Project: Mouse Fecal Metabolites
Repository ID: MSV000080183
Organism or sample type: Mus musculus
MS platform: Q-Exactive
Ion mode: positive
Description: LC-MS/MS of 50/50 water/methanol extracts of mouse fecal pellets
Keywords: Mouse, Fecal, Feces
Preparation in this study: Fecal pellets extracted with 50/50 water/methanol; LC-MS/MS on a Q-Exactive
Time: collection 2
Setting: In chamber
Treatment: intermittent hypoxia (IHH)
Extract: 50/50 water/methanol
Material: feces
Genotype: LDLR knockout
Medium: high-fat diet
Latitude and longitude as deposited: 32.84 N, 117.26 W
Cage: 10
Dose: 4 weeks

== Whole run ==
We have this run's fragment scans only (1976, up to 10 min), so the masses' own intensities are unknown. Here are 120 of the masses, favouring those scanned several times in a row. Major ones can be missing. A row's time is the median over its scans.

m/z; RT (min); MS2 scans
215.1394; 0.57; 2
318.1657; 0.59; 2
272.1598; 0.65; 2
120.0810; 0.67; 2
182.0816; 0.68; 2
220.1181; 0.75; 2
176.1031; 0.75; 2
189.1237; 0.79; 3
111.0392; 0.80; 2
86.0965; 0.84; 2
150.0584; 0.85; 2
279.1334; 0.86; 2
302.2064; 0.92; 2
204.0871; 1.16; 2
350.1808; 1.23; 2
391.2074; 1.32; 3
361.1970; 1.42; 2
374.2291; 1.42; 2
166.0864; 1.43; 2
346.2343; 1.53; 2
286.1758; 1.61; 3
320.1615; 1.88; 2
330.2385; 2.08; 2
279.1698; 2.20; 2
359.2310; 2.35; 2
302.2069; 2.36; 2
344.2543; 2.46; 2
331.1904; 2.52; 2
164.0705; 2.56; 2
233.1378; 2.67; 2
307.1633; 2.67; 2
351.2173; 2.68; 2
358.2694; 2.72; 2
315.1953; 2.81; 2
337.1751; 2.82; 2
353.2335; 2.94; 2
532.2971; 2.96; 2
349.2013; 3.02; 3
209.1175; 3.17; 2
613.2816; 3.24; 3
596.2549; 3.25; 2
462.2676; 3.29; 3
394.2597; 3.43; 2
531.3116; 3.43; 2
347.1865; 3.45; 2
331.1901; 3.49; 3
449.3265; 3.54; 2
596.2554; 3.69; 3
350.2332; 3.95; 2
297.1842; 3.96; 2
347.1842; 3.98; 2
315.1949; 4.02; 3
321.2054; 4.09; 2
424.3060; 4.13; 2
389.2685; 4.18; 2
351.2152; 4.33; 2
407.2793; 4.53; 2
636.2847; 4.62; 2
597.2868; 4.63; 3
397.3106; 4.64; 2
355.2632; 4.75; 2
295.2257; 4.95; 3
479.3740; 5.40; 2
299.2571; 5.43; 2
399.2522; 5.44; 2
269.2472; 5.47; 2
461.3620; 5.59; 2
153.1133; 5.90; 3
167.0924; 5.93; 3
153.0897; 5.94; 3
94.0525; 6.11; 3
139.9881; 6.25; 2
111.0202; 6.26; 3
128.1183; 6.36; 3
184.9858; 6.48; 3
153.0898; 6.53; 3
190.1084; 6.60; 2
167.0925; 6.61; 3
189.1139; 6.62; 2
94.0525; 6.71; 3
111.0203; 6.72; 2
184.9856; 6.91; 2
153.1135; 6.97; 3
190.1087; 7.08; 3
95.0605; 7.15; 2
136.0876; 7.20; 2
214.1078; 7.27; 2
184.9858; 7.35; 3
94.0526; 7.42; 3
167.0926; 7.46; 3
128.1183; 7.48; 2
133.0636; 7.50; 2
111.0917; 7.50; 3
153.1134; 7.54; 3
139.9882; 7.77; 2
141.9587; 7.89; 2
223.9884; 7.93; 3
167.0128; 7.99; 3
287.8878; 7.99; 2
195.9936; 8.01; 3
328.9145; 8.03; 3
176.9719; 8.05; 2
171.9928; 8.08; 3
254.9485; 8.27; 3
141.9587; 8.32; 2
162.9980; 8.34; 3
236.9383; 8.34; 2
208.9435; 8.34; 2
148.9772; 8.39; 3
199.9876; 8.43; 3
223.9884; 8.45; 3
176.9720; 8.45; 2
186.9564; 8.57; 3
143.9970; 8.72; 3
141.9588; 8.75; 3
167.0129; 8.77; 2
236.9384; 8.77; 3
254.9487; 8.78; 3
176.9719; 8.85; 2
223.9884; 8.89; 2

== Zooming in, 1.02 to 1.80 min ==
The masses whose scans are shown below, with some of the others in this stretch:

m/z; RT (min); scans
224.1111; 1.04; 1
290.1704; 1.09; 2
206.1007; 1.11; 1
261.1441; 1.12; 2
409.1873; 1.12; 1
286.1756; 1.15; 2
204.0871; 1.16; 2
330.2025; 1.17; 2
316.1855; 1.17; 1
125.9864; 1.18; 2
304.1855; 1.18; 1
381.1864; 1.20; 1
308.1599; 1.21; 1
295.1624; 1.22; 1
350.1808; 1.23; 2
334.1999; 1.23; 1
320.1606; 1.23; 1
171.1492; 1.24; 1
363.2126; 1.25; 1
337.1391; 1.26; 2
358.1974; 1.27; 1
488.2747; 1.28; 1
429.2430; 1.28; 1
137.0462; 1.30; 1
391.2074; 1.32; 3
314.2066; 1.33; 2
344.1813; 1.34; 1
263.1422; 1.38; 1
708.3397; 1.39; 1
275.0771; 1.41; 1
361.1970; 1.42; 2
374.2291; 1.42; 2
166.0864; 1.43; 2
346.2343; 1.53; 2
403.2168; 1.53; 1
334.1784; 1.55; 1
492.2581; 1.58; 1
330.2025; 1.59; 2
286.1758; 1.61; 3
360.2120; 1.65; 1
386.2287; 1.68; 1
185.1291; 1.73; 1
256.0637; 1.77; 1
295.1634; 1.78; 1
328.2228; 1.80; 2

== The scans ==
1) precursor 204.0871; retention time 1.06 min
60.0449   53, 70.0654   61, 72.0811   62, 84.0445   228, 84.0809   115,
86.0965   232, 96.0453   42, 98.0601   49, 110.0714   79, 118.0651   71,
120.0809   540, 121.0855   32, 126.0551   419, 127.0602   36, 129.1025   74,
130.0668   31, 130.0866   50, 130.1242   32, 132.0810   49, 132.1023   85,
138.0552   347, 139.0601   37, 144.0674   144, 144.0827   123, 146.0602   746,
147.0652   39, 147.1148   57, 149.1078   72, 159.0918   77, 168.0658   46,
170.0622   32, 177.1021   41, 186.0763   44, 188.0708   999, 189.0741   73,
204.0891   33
Best ion formula, uncertain: C8H14NO5+. Some main peaks are unassigned, so the spectrum may be mixed.

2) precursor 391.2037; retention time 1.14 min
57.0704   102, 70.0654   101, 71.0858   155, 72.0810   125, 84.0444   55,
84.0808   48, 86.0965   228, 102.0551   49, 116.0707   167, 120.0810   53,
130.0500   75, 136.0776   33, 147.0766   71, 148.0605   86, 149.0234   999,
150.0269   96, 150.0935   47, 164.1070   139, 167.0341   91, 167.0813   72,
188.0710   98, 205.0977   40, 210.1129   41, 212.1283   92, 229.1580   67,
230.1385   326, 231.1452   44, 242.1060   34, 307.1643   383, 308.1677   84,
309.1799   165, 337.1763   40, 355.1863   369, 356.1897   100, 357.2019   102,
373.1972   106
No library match. No formula scored well. Small ions: 130.0500 C5H8NO3+, 120.0810 C8H10N+, 116.0707 C5H10NO2+, 86.0965 C5H12N+, 84.0444 C4H6NO+, 72.0810 C4H10N+, 71.0858 C5H11+, 70.0654 C4H8N+, 57.0704 C4H9+. Often a marker: 86.0965 (leucine or isoleucine immonium); isomers are possible.

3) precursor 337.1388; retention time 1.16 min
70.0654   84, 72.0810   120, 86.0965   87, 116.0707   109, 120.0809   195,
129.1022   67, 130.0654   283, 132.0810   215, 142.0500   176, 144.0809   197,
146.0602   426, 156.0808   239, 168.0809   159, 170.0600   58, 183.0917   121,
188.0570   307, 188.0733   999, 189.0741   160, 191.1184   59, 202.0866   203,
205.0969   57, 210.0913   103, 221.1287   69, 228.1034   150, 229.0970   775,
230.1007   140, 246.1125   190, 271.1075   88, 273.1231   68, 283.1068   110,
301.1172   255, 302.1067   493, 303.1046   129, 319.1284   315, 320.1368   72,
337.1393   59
C16H21N2O6+; most likely C16H20N2O6 as [M+H]+. No structure assigned. (p = 0.93).
Fragment ions:
  70.0654: C4H8N+
  72.0810: C4H10N+
  86.0965: C5H12N+
  116.0707: C5H10NO2+
  120.0809: C8H10N+
  129.1022: C6H13N2O+
  130.0654: C9H8N+
  132.0810: C9H10N+
  142.0500: C6H8NO3+ loss of C10H13NO3
  144.0809: C10H10N+ loss of C6H11NO6
  146.0602: C9H8NO+ loss of C7H13NO5
  156.0808: C11H10N+ loss of C5H11NO6
  168.0809: C12H10N+ loss of C4H11NO6
  170.0600: C11H8NO+ loss of C5H13NO5
  183.0917: C12H11N2+ loss of C4H10O6
  188.0570: C10H8N2O2+•
  191.1184: C11H15N2O+ loss of C5H6O5
  202.0866: C12H12NO2+ loss of C4H9NO4
  205.0969: C11H13N2O2+ loss of C5H8O4
  210.0913: C14H12NO+
  221.1287: C12H17N2O2+ loss of C4H4O4
  228.1034: C14H14NO2+ loss of C2H7NO4
  229.0970: C13H13N2O2+ loss of C3H8O4
  246.1125: C14H16NO3+ loss of C2H5NO3
  271.1075: C15H15N2O3+
  273.1231: C15H17N2O3+ loss of CH2O2 + H2O
  283.1068: C16H15N2O3+ loss of 3 H2O
  301.1172: C16H17N2O4+ loss of 2 H2O
  319.1284: C16H19N2O5+ loss of H2O
  337.1393: C16H21N2O6+ (precursor)

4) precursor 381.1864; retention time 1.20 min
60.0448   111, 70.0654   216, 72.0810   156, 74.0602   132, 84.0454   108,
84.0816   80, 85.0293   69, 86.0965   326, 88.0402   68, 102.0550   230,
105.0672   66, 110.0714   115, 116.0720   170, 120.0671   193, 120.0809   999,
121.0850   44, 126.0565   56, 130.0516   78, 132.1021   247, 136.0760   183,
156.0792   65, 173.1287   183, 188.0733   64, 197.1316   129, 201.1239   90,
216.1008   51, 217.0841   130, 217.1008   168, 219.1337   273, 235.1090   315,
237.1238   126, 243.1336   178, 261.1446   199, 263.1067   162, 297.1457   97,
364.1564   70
C15H29N2O9+; most likely C15H28N2O9 as [M+H]+. No structure assigned. (p = 0.71).
Fragment ions:
  60.0448: C2H6NO+
  70.0654: C4H8N+
  72.0810: C4H10N+
  74.0602: C3H8NO+
  84.0454: C4H6NO+
  84.0816: C5H10N+
  85.0293: C4H5O2+
  86.0965: C5H12N+
  88.0402: C3H6NO2+
  102.0550: C4H8NO2+
  120.0809: C8H10N+
  132.1021: C6H14NO2+
  136.0760: C8H10NO+
  173.1287: C8H17N2O2+
  201.1239: C9H17N2O3+ loss of C6H12O6
  216.1008: C13H14NO2+
  219.1337: C9H19N2O4+ loss of C6H10O5
  235.1090: C12H15N2O3+
  237.1238: C12H17N2O3+
  243.1336: C11H19N2O4+ loss of C4H10O5
  261.1446: C11H21N2O5+ loss of C4H8O4
  297.1457: C14H21N2O5+

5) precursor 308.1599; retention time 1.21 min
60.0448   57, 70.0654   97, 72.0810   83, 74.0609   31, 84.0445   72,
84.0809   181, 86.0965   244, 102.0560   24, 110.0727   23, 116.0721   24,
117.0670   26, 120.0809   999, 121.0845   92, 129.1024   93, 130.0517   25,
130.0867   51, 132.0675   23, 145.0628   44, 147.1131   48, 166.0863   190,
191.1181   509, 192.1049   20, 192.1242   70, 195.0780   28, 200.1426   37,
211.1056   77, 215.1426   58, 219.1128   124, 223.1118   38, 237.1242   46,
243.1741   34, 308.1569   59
[M+H]+ of C15H21N3O4; a weak lead is H-Ala-Phe-Ala-OH, CC(N)C(=O)NC(Cc1ccccc1)C(=O)NC(C)C(=O)O or something close to it. (p = 0.51).
Fragment ions:
  60.0448: C2H6NO+
  70.0654: C4H8N+
  72.0810: C4H10N+
  84.0445: C4H6NO+
  84.0809: C5H10N+
  86.0965: C5H12N+
  120.0809: C8H10N+ loss of C7H12N2O4
  129.1024: C6H13N2O+ loss of C9H9NO3
  130.0867: C6H12NO2+ loss of C9H10N2O2
  147.1131: C6H15N2O2+ loss of C9H7NO2
  166.0863: C9H12NO2+ loss of C6H10N2O2
  191.1181: C11H15N2O+ loss of C4H7NO3
  219.1128: C12H15N2O2+ loss of C3H7NO2
  237.1242: C12H17N2O3+ loss of C3H5NO
Ranked candidates for C15H21N3O4 [M+H]+:
  H-Ala-Phe-Ala-OH, CC(N)C(=O)NC(Cc1ccccc1)C(=O)NC(C)C(=O)O 0.11
  none of these 0.89

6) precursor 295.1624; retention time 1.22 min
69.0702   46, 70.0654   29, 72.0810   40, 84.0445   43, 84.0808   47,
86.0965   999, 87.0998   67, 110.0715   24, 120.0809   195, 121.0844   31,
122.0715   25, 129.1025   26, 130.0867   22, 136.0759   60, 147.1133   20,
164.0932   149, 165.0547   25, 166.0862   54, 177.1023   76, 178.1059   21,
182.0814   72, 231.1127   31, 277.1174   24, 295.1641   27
C15H23N2O4+; most likely C15H22N2O4 as [M+H]+. No structure assigned. (p = 1.00). Likely class: Carboxylic acids and derivatives.
Fragment ions:
  69.0702: C5H9+
  72.0810: C4H10N+
  84.0445: C4H6NO+
  84.0808: C5H10N+
  86.0965: C5H12N+
  120.0809: C8H10N+ loss of C7H13NO4
  136.0759: C8H10NO+ loss of C7H13NO3
  166.0862: C9H12NO2+ loss of C6H11NO2
  177.1023: C10H13N2O+ loss of C5H10O3
  182.0814: C9H12NO3+ loss of C6H11NO
  295.1641: C15H23N2O4+ (precursor)
Ranked candidates for C15H22N2O4 [M+H]+:
  Ile-Tyr, CCC(C)C(N)C(=O)NC(Cc1ccc(O)cc1)C(=O)O 0.27
  H-Leu-Tyr-OH, CC(C)CC(N)C(=O)NC(Cc1ccc(O)cc1)C(=O)O 0.11
  none of these 0.62

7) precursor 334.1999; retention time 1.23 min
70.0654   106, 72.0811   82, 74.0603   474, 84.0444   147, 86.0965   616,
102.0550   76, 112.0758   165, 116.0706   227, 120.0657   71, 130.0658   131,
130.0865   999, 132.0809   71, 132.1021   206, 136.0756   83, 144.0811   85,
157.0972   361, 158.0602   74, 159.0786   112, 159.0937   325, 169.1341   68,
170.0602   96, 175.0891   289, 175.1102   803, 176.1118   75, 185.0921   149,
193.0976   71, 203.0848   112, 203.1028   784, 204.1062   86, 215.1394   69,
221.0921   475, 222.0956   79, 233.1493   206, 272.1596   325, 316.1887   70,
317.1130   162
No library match. No formula scored well. Small ions: 169.1341 C9H17N2O+, 144.0811 C10H10N+, 132.0809 C9H10N+, 130.0658 C9H8N+, 120.0657 C4H10NO3+, 116.0706 C5H10NO2+, 102.0550 C4H8NO2+, 86.0965 C5H12N+, 84.0444 C4H6NO+, 74.0603 C3H8NO+, 72.0811 C4H10N+, 70.0654 C4H8N+. Often a marker: 86.0965 (leucine or isoleucine immonium); isomers are possible.

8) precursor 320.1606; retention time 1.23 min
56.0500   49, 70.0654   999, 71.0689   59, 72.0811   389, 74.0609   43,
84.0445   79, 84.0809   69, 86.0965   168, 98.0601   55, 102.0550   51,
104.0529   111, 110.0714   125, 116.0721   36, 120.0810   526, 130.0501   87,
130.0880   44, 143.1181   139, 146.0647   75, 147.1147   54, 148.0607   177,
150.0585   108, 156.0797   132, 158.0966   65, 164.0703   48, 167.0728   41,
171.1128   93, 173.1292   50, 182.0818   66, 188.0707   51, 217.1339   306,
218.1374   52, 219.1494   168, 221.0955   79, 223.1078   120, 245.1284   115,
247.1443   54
Best ion formula, uncertain: C16H22N3O4+. This scan alone may not settle the call. (p = 0.66).
Fragment ions:
  56.0500: C3H6N+
  70.0654: C4H8N+
  72.0811: C4H10N+
  74.0609: C3H8NO+
  84.0445: C4H6NO+
  84.0809: C5H10N+
  86.0965: C5H12N+
  98.0601: C5H8NO+
  102.0550: C4H8NO2+
  110.0714: C5H8N3+
  120.0810: C8H10N+
  130.0501: C5H8NO3+ loss of C11H14N2O
  143.1181: C7H15N2O+ loss of C9H7NO3
  148.0607: C5H10NO4+ loss of C11H12N2
  158.0966: C11H12N+ loss of C5H10N2O4
  164.0703: C9H10NO2+ loss of C7H12N2O2
  171.1128: C8H15N2O2+ loss of C8H7NO2
  173.1292: C8H17N2O2+ loss of C8H5NO2
  182.0818: C9H12NO3+ loss of C7H10N2O
  188.0707: C11H10NO2+ loss of C5H12N2O2
  217.1339: C13H17N2O+ loss of C3H5NO3
  219.1494: C13H19N2O+ loss of C3H3NO3
  223.1078: C11H15N2O3+ loss of C5H7NO
  245.1284: C14H17N2O2+ loss of C2H5NO2
  247.1443: C14H19N2O2+ loss of C2H3NO2

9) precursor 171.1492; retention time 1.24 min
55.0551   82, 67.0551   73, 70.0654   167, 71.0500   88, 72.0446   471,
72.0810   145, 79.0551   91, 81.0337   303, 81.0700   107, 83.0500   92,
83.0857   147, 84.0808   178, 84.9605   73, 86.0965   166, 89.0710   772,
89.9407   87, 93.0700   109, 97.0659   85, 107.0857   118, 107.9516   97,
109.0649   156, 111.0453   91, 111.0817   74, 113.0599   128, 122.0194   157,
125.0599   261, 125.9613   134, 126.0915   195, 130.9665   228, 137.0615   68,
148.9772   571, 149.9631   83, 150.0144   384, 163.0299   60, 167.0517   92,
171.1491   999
Best ion formula, uncertain: C9H19N2O+. (p = 0.55).
Fragment ions:
  55.0551: C4H7+ loss of C5H12N2O
  67.0551: C5H7+ loss of C4H12N2O
  70.0654: C4H8N+ loss of C5H11NO
  71.0500: C4H7O+ loss of C5H12N2
  72.0446: C3H6NO+ loss of C6H13N
  72.0810: C4H10N+ loss of C5H9NO
  79.0551: C6H7+
  81.0337: C5H5O+
  81.0700: C6H9+ loss of C3H10N2O
  83.0500: C5H7O+ loss of C4H12N2
  83.0857: C6H11+ loss of C3H8N2O
  84.0808: C5H10N+ loss of C4H9NO
  86.0965: C5H12N+ loss of C4H7NO
  89.0710: C3H9N2O+ loss of C6H10
  93.0700: C7H9+
  97.0659: C6H9O+ loss of C3H10N2
  107.0857: C8H11+
  126.0915: C7H12NO+ loss of C2H7N
  171.1491: C9H19N2O+ (precursor)

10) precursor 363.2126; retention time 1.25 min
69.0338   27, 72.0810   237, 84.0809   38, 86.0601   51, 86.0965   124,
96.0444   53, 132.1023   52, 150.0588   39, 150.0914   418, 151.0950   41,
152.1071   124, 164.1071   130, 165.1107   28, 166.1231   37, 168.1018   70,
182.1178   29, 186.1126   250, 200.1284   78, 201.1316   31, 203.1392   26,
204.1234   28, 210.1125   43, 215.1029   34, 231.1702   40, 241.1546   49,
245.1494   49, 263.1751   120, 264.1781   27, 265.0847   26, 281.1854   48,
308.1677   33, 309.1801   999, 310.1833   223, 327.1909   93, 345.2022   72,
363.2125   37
C16H31N2O7+; most likely C16H30N2O7 as [M+H]+. No structure assigned. (p = 0.74).
Fragment ions:
  72.0810: C4H10N+
  86.0601: C4H8NO+
  86.0965: C5H12N+
  96.0444: C5H6NO+
  132.1023: C6H14NO2+
  150.0914: C9H12NO+
  152.1071: C9H14NO+
  164.1071: C10H14NO+
  168.1018: C9H14NO2+ loss of C7H17NO5
  186.1126: C9H16NO3+ loss of C7H15NO4
  200.1284: C10H18NO3+ loss of C6H13NO4
  231.1702: C11H23N2O3+ loss of C5H8O4
  241.1546: C12H21N2O3+ loss of C4H10O4
  245.1494: C11H21N2O4+ loss of C5H10O3
  263.1751: C15H23N2O2+
  281.1854: C15H25N2O3+
  309.1801: C16H25N2O4+ loss of 3 H2O
  327.1909: C16H27N2O5+ loss of 2 H2O
  345.2022: C16H29N2O6+ loss of H2O
  363.2125: C16H31N2O7+ (precursor)

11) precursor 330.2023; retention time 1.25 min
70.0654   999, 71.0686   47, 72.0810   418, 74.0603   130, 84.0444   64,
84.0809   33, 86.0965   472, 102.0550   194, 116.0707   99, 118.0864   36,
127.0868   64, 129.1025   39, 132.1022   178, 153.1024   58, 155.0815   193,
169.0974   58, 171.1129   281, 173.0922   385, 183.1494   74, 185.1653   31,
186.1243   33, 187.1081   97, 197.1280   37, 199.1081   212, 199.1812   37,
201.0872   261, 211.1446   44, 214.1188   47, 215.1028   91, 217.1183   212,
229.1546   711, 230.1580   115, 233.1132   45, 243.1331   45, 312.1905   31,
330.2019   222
C15H28N3O5+; most likely C15H27N3O5 as [M+H]+. No structure assigned. (p = 0.86).
Fragment ions:
  70.0654: C4H8N+
  72.0810: C4H10N+
  74.0603: C3H8NO+
  84.0444: C4H6NO+
  86.0965: C5H12N+
  102.0550: C4H8NO2+
  116.0707: C5H10NO2+
  127.0868: C6H11N2O+
  132.1022: C6H14NO2+ loss of C9H14N2O3
  153.1024: C8H13N2O+ loss of C7H15NO4
  155.0815: C7H11N2O2+ loss of C8H17NO3
  169.0974: C8H13N2O2+ loss of C7H15NO3
  171.1129: C8H15N2O2+ loss of C7H13NO3
  173.0922: C7H13N2O3+ loss of C8H15NO2
  183.1494: C10H19N2O+ loss of C5H9NO4
  187.1081: C8H15N2O3+ loss of C7H13NO2
  199.1081: C9H15N2O3+ loss of C6H13NO2
  201.0872: C8H13N2O4+ loss of C7H15NO
  211.1446: C11H19N2O2+ loss of C4H9NO3
  214.1188: C9H16N3O3+ loss of C6H12O2
  215.1028: C9H15N2O4+ loss of C6H13NO
  217.1183: C9H17N2O4+ loss of C6H11NO
  229.1546: C11H21N2O3+ loss of C4H7NO2
  233.1132: C9H17N2O5+ loss of C6H11N
  243.1331: C11H19N2O4+ loss of C4H9NO
  330.2019: C15H28N3O5+ (precursor)

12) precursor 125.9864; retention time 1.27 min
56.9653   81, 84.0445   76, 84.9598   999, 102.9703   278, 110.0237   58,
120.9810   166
Likely calcium adduct ion: CaC3H4NO2+. (p = 0.65)

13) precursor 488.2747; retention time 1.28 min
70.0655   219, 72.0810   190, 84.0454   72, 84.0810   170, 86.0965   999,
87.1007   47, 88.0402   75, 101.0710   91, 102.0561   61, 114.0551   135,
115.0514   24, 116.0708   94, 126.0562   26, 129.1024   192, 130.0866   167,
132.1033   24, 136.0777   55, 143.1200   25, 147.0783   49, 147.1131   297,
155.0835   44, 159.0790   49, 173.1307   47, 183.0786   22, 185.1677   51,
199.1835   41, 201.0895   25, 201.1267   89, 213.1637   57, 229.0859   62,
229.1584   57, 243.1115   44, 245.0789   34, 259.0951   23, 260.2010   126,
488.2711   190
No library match. No formula scored well. Small ions: 116.0708 C5H10NO2+, 114.0551 C5H8NO2+, 102.0561 C4H8NO2+, 101.0710 C4H9N2O+, 88.0402 C3H6NO2+, 86.0965 C5H12N+, 84.0810 C5H10N+, 84.0454 C4H6NO+, 72.0810 C4H10N+, 70.0655 C4H8N+. Often a marker: 86.0965 (leucine or isoleucine immonium), 84.0810 (lysine or pipecolate immonium), 70.0655 (proline immonium); isomers are possible.

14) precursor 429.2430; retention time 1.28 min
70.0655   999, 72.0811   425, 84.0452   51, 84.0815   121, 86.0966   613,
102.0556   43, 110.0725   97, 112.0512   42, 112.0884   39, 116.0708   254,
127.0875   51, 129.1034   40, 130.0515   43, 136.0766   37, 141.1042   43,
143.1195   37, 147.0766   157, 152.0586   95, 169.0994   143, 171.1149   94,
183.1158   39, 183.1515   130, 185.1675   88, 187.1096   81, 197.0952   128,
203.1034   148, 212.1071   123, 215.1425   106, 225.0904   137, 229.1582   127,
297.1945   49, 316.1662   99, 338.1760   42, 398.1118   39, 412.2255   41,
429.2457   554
Best ion formula, uncertain: C18H33N6O6+. This scan alone may not settle the call. (p = 0.56).
Fragment ions:
  70.0655: C4H8N+
  72.0811: C4H10N+
  84.0452: C4H6NO+
  84.0815: C5H10N+
  86.0966: C5H12N+
  102.0556: C4H8NO2+
  112.0512: C4H6N3O+
  116.0708: C5H10NO2+
  127.0875: C6H11N2O+
  147.0766: C5H11N2O3+
  197.0952: C14H13O+
  212.1071: C14H14NO+
  316.1662: C17H22N3O3+
  429.2457: C18H33N6O6+ (precursor)

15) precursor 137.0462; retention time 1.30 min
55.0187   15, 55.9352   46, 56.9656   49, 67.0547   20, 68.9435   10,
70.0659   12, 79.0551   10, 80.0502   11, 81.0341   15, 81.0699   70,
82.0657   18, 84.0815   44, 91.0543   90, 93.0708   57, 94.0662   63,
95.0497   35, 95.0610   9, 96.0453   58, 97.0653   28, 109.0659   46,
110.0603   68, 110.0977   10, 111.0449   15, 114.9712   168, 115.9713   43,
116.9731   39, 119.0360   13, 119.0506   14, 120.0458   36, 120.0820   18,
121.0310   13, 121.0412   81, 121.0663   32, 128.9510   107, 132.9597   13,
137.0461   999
C5H5N4O+; most likely C5H4N4O as [M+H]+. No structure assigned.

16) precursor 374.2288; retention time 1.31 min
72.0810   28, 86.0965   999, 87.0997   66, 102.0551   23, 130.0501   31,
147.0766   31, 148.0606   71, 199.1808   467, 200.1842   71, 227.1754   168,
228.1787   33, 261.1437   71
[M+H]+ of C17H31N3O6; a weak lead is Ile-Ile-Glu, CCC(C)C(N)C(=O)NC(C(=O)NC(CCC(=O)O)C(=O)O)C(C)CC or something close to it. (p = 0.51).
Fragment ions:
  86.0965: C5H12N+
  148.0606: C5H10NO4+
  199.1808: C11H23N2O+ loss of C6H9NO5
  227.1754: C12H23N2O2+ loss of C5H9NO4
  261.1437: C11H21N2O5+ loss of C6H11NO
Ranked candidates for C17H31N3O6 [M+H]+:
  Ile-Ile-Glu, CCC(C)C(N)C(=O)NC(C(=O)NC(CCC(=O)O)C(=O)O)C(C)CC 0.16
  Leu-Leu-Glu, CC(C)CC(N)C(=O)NC(CC(C)C)C(=O)NC(CCC(=O)O)C(=O)O 0.10
  Ile-Leu-Glu, CCC(C)C(N)C(=O)NC(CC(C)C)C(=O)NC(CCC(=O)O)C(=O)O 0.07
  Leu-Ile-Glu, CCC(C)C(NC(=O)C(N)CC(C)C)C(=O)NC(CCC(=O)O)C(=O)O 0.05
  none of these 0.62

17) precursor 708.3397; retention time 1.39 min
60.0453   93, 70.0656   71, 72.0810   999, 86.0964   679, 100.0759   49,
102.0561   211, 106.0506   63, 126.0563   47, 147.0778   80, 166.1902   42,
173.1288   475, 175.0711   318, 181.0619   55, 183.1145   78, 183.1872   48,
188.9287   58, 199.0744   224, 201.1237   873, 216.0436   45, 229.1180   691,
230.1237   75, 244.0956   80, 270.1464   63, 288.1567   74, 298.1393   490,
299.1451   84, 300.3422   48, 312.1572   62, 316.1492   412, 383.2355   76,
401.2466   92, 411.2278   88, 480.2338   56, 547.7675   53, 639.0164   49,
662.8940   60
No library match. No formula scored well. Small ions: 106.0506 C3H8NO3+, 102.0561 C4H8NO2+, 86.0964 C5H12N+, 72.0810 C4H10N+, 70.0656 C4H8N+, 60.0453 C2H6NO+. Often a marker: 86.0964 (leucine or isoleucine immonium); isomers are possible.

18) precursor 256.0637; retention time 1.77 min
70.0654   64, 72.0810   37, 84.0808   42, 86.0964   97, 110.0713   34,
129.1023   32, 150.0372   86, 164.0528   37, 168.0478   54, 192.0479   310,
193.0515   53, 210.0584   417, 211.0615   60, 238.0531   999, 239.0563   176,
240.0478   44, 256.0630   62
C11H14NO4S+; most likely C11H13NO4S as [M+H]+. No structure assigned. (p = 0.85).
Fragment ions:
  70.0654: C4H8N+ loss of C7H6O4S
  84.0808: C5H10N+ loss of C6H4O4S
  150.0372: C8H8NS+ loss of C3H6O4
  168.0478: C8H10NOS+ loss of C3H4O3
  192.0479: C10H10NOS+ loss of CH2O2 + H2O
  210.0584: C10H12NO2S+ loss of CH2O2
  238.0531: C11H12NO3S+ loss of H2O
  256.0630: C11H14NO4S+ (precursor)

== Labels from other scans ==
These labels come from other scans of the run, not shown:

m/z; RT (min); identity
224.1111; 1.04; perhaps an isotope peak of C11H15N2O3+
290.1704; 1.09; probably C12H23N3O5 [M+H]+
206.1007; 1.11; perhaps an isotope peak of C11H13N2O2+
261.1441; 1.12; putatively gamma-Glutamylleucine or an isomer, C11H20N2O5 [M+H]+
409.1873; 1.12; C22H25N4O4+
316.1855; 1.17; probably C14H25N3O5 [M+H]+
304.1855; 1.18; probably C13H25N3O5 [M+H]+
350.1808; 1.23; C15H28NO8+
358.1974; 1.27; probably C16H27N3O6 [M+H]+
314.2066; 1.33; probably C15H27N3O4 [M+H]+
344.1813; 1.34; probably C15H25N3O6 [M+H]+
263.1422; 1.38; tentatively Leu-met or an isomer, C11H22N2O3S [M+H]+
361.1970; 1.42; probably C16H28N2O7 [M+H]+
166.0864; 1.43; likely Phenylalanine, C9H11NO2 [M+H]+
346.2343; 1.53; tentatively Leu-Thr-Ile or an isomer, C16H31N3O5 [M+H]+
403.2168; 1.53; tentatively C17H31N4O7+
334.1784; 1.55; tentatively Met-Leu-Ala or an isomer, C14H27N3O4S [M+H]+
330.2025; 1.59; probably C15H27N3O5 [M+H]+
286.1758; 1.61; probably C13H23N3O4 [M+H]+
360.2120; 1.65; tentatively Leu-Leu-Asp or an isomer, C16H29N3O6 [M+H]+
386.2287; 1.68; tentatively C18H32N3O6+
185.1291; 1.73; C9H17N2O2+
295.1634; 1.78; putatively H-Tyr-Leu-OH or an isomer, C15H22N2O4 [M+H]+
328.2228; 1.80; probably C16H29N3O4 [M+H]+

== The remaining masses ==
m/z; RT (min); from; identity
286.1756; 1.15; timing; probably [M+H-H2O]+ of the molecule that gives 304.1855 (C13H25N3O5)
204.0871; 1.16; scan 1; tentatively C8H14NO5+ (the spectrum may be mixed)
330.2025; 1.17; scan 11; probably C15H27N3O5 [M+H]+
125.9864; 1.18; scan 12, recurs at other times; probably a calcium adduct ion (perhaps background, or a peak's tail)
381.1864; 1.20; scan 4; probably C15H28N2O9 [M+H]+
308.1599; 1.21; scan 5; tentatively H-Ala-Phe-Ala-OH or an isomer, C15H21N3O4 [M+H]+
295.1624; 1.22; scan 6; probably C15H22N2O4 [M+H]+
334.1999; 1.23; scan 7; unknown
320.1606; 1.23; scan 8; tentatively C16H22N3O4+
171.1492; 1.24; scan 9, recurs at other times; tentatively C9H19N2O+ (perhaps background, or a peak's tail)
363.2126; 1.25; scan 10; probably C16H30N2O7 [M+H]+
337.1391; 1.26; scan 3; probably C16H20N2O6 [M+H]+
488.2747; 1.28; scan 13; unknown
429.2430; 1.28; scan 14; tentatively C18H33N6O6+
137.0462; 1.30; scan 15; probably C5H4N4O [M+H]+
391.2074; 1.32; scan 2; unknown
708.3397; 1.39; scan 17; unknown
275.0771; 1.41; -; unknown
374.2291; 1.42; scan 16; tentatively Ile-Ile-Glu or an isomer, C17H31N3O6 [M+H]+
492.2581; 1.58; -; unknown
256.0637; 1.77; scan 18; probably C11H13NO4S [M+H]+

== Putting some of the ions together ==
- At 1.18 min, 2 masses probably come from one molecule, C13H25N3O5: 304.1855 [M+H]+ and 286.1756 [M+H-H2O]+.